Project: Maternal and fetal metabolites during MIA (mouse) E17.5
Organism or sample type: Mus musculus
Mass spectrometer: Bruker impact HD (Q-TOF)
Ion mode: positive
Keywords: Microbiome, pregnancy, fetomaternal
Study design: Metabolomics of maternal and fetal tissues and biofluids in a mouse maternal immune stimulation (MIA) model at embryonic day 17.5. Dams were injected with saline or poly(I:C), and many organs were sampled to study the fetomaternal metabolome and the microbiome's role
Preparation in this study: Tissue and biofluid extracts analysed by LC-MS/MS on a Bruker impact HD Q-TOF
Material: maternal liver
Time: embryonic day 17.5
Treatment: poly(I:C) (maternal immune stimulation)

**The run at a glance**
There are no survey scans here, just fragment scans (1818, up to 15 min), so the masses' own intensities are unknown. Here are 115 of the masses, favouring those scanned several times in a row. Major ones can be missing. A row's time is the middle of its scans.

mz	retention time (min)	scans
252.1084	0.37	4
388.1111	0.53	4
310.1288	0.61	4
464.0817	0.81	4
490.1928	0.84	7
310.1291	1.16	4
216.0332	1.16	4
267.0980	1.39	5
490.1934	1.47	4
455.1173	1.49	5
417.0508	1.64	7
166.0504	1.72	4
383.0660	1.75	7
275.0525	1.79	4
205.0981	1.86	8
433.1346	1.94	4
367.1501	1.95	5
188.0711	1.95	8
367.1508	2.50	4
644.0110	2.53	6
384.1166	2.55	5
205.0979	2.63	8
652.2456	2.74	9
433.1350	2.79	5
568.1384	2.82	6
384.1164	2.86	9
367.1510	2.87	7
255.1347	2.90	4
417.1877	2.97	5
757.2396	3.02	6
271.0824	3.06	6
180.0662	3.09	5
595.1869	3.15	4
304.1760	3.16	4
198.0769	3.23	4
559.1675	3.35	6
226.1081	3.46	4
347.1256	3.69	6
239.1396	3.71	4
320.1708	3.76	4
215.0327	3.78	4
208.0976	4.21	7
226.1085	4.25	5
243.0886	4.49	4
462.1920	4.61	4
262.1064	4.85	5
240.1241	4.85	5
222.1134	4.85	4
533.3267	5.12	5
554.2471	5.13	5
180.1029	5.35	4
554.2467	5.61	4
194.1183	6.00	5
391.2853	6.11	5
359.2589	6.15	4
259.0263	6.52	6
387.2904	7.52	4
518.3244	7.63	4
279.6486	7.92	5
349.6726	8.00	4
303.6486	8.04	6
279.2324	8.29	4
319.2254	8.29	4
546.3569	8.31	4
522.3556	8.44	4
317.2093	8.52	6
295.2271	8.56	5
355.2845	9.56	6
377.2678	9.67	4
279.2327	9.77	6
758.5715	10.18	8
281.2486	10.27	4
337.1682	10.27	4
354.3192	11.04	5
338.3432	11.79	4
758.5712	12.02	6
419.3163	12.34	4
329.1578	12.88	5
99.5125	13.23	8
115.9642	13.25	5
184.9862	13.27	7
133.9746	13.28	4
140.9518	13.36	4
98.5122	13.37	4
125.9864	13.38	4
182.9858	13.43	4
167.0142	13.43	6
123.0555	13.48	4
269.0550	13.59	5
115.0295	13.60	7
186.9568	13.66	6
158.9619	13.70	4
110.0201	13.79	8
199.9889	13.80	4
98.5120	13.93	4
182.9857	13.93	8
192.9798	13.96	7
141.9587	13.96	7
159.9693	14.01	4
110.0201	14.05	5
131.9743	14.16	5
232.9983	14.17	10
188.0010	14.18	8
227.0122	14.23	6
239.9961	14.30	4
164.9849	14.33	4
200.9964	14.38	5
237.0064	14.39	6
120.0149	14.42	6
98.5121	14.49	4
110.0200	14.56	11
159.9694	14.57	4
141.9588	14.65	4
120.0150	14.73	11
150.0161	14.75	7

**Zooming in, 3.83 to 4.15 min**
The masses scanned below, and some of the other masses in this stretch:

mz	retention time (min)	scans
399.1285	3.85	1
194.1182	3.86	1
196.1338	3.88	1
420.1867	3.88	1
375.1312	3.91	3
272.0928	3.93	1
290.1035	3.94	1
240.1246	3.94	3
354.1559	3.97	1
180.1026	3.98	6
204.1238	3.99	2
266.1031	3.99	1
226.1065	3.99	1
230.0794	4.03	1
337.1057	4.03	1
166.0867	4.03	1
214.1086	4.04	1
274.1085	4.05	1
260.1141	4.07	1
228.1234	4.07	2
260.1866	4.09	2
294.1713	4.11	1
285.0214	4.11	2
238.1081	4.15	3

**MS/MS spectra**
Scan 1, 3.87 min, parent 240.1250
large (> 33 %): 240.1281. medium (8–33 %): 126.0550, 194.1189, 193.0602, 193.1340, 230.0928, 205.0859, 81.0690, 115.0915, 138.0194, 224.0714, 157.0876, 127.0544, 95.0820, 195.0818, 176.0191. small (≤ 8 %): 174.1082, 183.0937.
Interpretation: Neutral losses: CH2O2 to 194.1189.

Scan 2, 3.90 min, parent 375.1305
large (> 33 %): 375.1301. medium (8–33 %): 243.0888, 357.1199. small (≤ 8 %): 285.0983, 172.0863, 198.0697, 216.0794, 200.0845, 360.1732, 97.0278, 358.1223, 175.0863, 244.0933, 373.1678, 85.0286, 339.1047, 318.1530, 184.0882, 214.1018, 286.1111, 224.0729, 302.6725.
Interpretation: C17H19N4O6+; most likely C17H18N4O6 as [M+H]+. No structure assigned. Estimated probability 0.93. Likely class: Pteridines and derivatives.
Peaks:
  85.0286: C4H5O2+
  97.0278: C5H5O2+
  172.0863: C10H10N3+
  175.0863: C10H11N2O+
  184.0882: C11H10N3+ (loss of C6H9NO6)
  216.0794: C16H10N+
  243.0888: C12H11N4O2+ (loss of C5H8O4)
  285.0983: C14H13N4O3+ (loss of C3H6O3)
  357.1199: C17H17N4O5+ (loss of H2O)
  375.1301: C17H19N4O6+ (precursor)
Ranked candidates for C17H18N4O6 [M+H]+:
  27% Cc1cc2nc3c(=O)[nH]c(=O)nc-3n(CC(O)C(O)C(=O)CO)c2cc1C
  6% Cc1cc2nc3c(=O)[nH]c(=O)nc-3n(CC3OC(O)C(O)C3O)c2cc1C
  67% none of these

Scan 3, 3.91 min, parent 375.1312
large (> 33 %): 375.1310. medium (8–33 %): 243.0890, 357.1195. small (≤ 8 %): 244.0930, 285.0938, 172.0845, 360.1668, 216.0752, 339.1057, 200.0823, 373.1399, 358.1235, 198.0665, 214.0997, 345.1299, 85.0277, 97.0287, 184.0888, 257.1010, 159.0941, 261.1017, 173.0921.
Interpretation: C17H19N4O6+; most likely C17H18N4O6 as [M+H]+. No structure assigned. Estimated probability 0.94. Likely class: Pteridines and derivatives.
Peaks:
  85.0277: C4H5O2+
  97.0287: C5H5O2+
  198.0665: C11H8N3O+ (loss of C6H11NO5)
  200.0823: C11H10N3O+ (loss of C6H9NO5)
  243.0890: C12H11N4O2+ (loss of C5H8O4)
  357.1195: C17H17N4O5+ (loss of H2O)
  375.1310: C17H19N4O6+ (precursor)
Ranked candidates for C17H18N4O6 [M+H]+:
  27% Cc1cc2nc3c(=O)[nH]c(=O)nc-3n(CC(O)C(O)C(=O)CO)c2cc1C
  6% Cc1cc2nc3c(=O)[nH]c(=O)nc-3n(CC3OC(O)C(O)C3O)c2cc1C
  67% none of these

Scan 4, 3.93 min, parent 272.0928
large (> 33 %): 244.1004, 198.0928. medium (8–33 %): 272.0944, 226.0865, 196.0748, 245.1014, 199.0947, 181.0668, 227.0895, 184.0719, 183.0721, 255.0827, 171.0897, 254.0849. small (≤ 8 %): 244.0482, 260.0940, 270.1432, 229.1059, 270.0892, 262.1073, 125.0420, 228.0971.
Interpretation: Ion formula probably C15H14NO4+.

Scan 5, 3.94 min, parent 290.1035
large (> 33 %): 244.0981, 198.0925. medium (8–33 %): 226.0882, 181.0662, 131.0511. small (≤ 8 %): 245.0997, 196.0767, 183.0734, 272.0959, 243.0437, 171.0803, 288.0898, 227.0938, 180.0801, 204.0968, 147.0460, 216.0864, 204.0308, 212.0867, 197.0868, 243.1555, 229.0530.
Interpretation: C15H16NO5+; most likely C15H15NO5 as [M+H]+. No structure assigned. Estimated probability 0.84.
Peaks:
  181.0662: C13H9O+ (loss of C2H7NO4)
  196.0767: C13H10NO+ (loss of C2H6O4)
  198.0925: C13H12NO+ (loss of C2H4O4)
  226.0882: C14H12NO2+ (loss of CH2O2 + H2O)
  244.0981: C14H14NO3+ (loss of CH2O2)

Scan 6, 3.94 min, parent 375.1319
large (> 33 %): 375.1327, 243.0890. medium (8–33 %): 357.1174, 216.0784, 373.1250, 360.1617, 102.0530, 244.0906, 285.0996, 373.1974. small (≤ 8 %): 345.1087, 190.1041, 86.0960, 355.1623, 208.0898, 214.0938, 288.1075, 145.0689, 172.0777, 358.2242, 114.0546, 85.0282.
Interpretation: Ion formula probably C17H19N4O6+. Estimated probability 0.58.
Peaks:
  85.0282: C4H5O2+
  86.0960: C5H12N+
  114.0546: C5H8NO2+
  243.0890: C12H11N4O2+ (loss of C5H8O4)
  285.0996: C14H13N4O3+ (loss of C3H6O3)
  357.1174: C17H17N4O5+ (loss of H2O)
  375.1327: C17H19N4O6+ (precursor)
Ranked candidates for C17H18N4O6 [M+H]+:
  21% Vitamin B2 aldehyde, Cc1cc2nc3c(=O)[nH]c(=O)nc-3n(CC(O)C(O)C(O)C=O)c2cc1C
  6% 1-(a-ribofuranosyl)-lumichrome, Cc1cc2nc3c(=O)[nH]c(=O)n(C4OC(CO)C(O)C4O)c3nc2cc1C
  4% Cc1cc2nc3c(=O)[nH]c(=O)nc-3n(CC(O)C(O)C(=O)CO)c2cc1C
  4% Cc1cc2nc3c(=O)[nH]c(=O)nc-3n(CC3OC(O)C(O)C3O)c2cc1C
  65% none of these

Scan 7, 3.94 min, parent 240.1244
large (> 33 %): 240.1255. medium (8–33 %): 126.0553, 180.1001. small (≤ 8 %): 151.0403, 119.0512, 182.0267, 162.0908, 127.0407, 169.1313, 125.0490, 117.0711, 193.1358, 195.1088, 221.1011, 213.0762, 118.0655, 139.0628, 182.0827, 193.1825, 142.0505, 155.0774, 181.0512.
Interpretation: Neutral losses: C3H9N to 181.0512. Small ions: 142.0505 C6H8NO3+, 118.0655 C8H8N+, 117.0711 C9H9+.

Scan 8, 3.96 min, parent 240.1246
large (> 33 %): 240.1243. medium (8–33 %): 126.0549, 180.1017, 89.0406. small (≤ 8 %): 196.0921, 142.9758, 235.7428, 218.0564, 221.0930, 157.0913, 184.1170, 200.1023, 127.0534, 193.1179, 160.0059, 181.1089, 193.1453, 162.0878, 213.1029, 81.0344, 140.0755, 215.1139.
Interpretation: Tentative formulas, best first: C12H18NO4+, score 0.11. Small ions: 81.0344 C5H5O+.

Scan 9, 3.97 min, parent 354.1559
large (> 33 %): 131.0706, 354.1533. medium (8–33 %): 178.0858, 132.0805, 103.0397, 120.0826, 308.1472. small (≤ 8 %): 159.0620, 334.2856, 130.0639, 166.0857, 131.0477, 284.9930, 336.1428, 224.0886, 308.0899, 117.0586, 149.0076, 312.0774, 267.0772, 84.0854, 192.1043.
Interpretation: Ion formula probably C17H24NO7+. Estimated probability 0.61.
Peaks:
  103.0397: C4H7O3+
  131.0706: C6H11O3+
  132.0805: C9H10N+
  149.0076: C4H5O6+
  166.0857: C9H12NO2+ (loss of C8H12O5)
  178.0858: C10H12NO2+ (loss of C7H12O5)
  308.1472: C16H22NO5+ (loss of CH2O2)
  336.1428: C17H22NO6+ (loss of H2O)
  354.1533: C17H24NO7+ (precursor)

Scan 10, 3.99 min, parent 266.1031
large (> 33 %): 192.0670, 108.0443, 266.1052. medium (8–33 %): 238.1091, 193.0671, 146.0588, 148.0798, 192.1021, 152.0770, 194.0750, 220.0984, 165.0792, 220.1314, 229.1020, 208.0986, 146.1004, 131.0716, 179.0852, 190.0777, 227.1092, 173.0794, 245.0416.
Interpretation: C13H16NO5+; most likely C13H15NO5 as [M+H]+. No structure assigned. Estimated probability 0.80.
Peaks:
  108.0443: C6H6NO+ (loss of C7H10O4)
  131.0716: C6H11O3+ (loss of C7H5NO2)
  192.0670: C10H10NO3+ (loss of C3H6O2)
  192.1021: C11H14NO2+ (loss of C2H2O3)
  208.0986: C11H14NO3+ (loss of C2H2O2)
  220.0984: C12H14NO3+ (loss of CH2O2)
  238.1091: C12H16NO4+ (loss of CO)
  266.1052: C13H16NO5+ (precursor)

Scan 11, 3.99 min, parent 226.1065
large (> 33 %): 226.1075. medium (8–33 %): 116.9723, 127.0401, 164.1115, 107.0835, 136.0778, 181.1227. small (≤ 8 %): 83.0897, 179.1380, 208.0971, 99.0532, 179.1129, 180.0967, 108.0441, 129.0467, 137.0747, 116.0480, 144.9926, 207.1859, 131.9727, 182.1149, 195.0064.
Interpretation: Ion formula probably C11H16NO4+. This scan alone may not settle the call.

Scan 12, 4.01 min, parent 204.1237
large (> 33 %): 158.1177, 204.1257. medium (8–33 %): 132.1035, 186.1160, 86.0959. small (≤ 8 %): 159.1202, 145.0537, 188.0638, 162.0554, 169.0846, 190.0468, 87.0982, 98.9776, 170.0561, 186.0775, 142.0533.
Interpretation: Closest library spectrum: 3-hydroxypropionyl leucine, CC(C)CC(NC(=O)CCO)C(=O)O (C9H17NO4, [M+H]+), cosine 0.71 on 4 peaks; too weak to name it. Tentative formulas, best first: C9H18NO4+, score 0.90. The first would be C9H17NO4 as [M+H]+. If C9H18NO4+: fragment formulas: 158.1177 C8H16NO2+, 132.1035 C6H14NO2+, 86.0959 C5H12N+. Neutral losses: CH2O2 to 158.1177.

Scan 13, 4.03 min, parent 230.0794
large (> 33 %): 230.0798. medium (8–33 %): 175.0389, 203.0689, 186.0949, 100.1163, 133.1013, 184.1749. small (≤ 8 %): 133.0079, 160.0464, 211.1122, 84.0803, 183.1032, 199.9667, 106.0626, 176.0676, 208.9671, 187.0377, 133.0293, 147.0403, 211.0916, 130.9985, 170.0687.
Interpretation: The ion is C11H13NNaO3+. Another ion of the same compound would help confirm this.

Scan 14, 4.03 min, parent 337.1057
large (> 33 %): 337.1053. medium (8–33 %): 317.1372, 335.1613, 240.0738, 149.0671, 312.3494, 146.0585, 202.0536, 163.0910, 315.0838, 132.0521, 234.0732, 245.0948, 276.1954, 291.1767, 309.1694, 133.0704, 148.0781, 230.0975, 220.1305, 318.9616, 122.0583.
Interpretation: Ion formula probably C18H18NaO5+. This spectrum alone may not be enough to confirm it. Some main peaks are unassigned, so the spectrum may be mixed.

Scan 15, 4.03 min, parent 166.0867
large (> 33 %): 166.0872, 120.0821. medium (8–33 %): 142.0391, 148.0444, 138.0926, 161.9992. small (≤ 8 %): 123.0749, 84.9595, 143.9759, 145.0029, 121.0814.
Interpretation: The ion is C9H12NO2+. Possibly formed in the source. Estimated probability 0.93.
Peaks:
  120.0821: C8H10N+ (loss of CH2O2)
  138.0926: C8H12NO+ (loss of CO)
  166.0872: C9H12NO2+ (precursor)

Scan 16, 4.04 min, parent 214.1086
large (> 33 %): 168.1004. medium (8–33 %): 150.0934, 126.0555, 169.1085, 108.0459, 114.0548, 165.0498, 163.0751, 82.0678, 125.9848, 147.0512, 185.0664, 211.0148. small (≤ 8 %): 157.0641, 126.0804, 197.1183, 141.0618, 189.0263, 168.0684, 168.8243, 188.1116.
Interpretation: C10H16NO4+; most likely C10H15NO4 as [M+H]+. No structure assigned.

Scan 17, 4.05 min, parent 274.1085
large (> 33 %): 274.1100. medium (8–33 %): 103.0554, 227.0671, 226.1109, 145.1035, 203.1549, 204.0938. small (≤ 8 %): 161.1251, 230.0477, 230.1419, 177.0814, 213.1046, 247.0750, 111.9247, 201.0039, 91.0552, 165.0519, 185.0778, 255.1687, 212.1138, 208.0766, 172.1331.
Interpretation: Small ions: 103.0554 C8H7+, 91.0552 C7H7+. Possible markers: 91.0552 (benzyl or tropylium).

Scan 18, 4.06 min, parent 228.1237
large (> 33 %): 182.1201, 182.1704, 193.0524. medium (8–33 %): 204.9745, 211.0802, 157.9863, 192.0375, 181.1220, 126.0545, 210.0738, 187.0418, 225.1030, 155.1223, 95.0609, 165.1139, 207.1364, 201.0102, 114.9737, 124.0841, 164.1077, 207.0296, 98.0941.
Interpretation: Neutral losses: CH2O2 + H2O to 164.1077. Small ions: 95.0609 C5H7N2+.

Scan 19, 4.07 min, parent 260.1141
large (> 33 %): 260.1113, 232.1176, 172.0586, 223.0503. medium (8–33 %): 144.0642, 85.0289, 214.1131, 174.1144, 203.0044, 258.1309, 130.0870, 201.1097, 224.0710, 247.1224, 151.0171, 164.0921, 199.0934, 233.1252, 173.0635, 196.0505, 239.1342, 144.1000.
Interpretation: Neutral losses: C3H2O3 to 174.1144. Small ions: 85.0289 C4H5O2+.

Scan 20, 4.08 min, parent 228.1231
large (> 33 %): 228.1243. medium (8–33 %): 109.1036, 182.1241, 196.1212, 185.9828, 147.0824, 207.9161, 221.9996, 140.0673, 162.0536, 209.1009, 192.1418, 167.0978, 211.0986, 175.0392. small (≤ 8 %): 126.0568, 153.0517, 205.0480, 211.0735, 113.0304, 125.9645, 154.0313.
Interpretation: Ion formula probably C11H18NO4+.

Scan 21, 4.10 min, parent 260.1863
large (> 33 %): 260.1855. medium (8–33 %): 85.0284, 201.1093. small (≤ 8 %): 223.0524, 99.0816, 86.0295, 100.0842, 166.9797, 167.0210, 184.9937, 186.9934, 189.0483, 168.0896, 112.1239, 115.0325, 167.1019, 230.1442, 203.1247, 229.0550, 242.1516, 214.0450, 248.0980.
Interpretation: The ion is C13H26NO4+. Estimated probability 0.99. Likely class: Fatty Acyls.
Peaks:
  85.0284: C4H5O2+ (loss of C9H21NO2)
  99.0816: C6H11O+ (loss of C7H15NO3)
  260.1855: C13H26NO4+ (precursor)

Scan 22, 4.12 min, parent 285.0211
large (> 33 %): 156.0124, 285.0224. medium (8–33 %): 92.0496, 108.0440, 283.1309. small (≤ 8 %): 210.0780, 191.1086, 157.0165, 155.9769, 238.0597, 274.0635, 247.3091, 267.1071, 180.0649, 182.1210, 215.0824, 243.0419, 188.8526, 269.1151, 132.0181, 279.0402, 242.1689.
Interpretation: Tentatively Sulfachloropyridazine, Nc1ccc(S(=O)(=O)Nc2ccc(Cl)nn2)cc1 (C10H9ClN4O2S, [M+H]+). Estimated probability 0.58. Likely class: Benzene and substituted derivatives.
Peaks:
  92.0496: C6H6N+ (loss of C4H4ClN3O2S)
  108.0440: C6H6NO+ (loss of C4H4ClN3OS)
  156.0124: C6H6NO2S+ (loss of C4H4ClN3)
  285.0224: C10H10ClN4O2S+ (precursor)
Ranked candidates for C10H9ClN4O2S [M+H]+:
  58% Sulfachloropyridazine, Nc1ccc(S(=O)(=O)Nc2ccc(Cl)nn2)cc1
  35% Sulfaclozine, Nc1ccc(S(=O)(=O)Nc2cncc(Cl)n2)cc1
  3% sulfachlorpyrazine, Nc1ccc(S(=O)(=O)Nc2cnc(Cl)cn2)cc1
  4% none of these

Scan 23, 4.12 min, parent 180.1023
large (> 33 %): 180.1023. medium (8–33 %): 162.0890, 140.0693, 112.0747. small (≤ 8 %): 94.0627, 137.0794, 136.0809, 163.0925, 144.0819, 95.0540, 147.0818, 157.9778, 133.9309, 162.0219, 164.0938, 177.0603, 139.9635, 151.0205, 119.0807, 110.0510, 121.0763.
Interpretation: C10H14NO2+; most likely C10H13NO2 as [M+H]+. No structure assigned.

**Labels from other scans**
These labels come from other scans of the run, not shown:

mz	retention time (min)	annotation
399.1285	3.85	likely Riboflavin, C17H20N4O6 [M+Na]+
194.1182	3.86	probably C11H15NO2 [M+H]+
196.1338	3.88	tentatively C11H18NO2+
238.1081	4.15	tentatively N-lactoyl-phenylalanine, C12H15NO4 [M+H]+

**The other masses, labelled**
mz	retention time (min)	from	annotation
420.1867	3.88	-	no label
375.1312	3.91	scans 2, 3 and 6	probably C17H18N4O6 [M+H]+
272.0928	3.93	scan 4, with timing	probably [M+H-H2O]+ of the molecule that gives 290.1035 (C15H15NO5)
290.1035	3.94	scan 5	probably C15H15NO5 [M+H]+
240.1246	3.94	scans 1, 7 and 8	no label
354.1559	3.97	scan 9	tentatively C17H24NO7+
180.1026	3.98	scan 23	probably C10H13NO2 [M+H]+
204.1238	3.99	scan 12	no label
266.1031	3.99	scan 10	probably C13H15NO5 [M+H]+
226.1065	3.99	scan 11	tentatively C11H16NO4+
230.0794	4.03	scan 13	probably C11H13NNaO3+
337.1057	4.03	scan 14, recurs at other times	tentatively C18H18NaO5+ (the spectrum may be mixed) (perhaps background, or a peak's tail)
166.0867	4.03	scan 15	C9H12NO2+
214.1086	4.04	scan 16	probably C10H15NO4 [M+H]+
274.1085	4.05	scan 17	no label
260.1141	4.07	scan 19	no label
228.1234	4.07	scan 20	tentatively C11H18NO4+
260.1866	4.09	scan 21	C13H26NO4+
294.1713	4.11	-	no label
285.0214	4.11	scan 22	tentatively Sulfachloropyridazine, C10H9ClN4O2S [M+H]+, often an added standard

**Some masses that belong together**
- At 3.94 min, 2 masses probably come from one molecule, C15H15NO5: 290.1035 [M+H]+ and 272.0928 [M+H-H2O]+.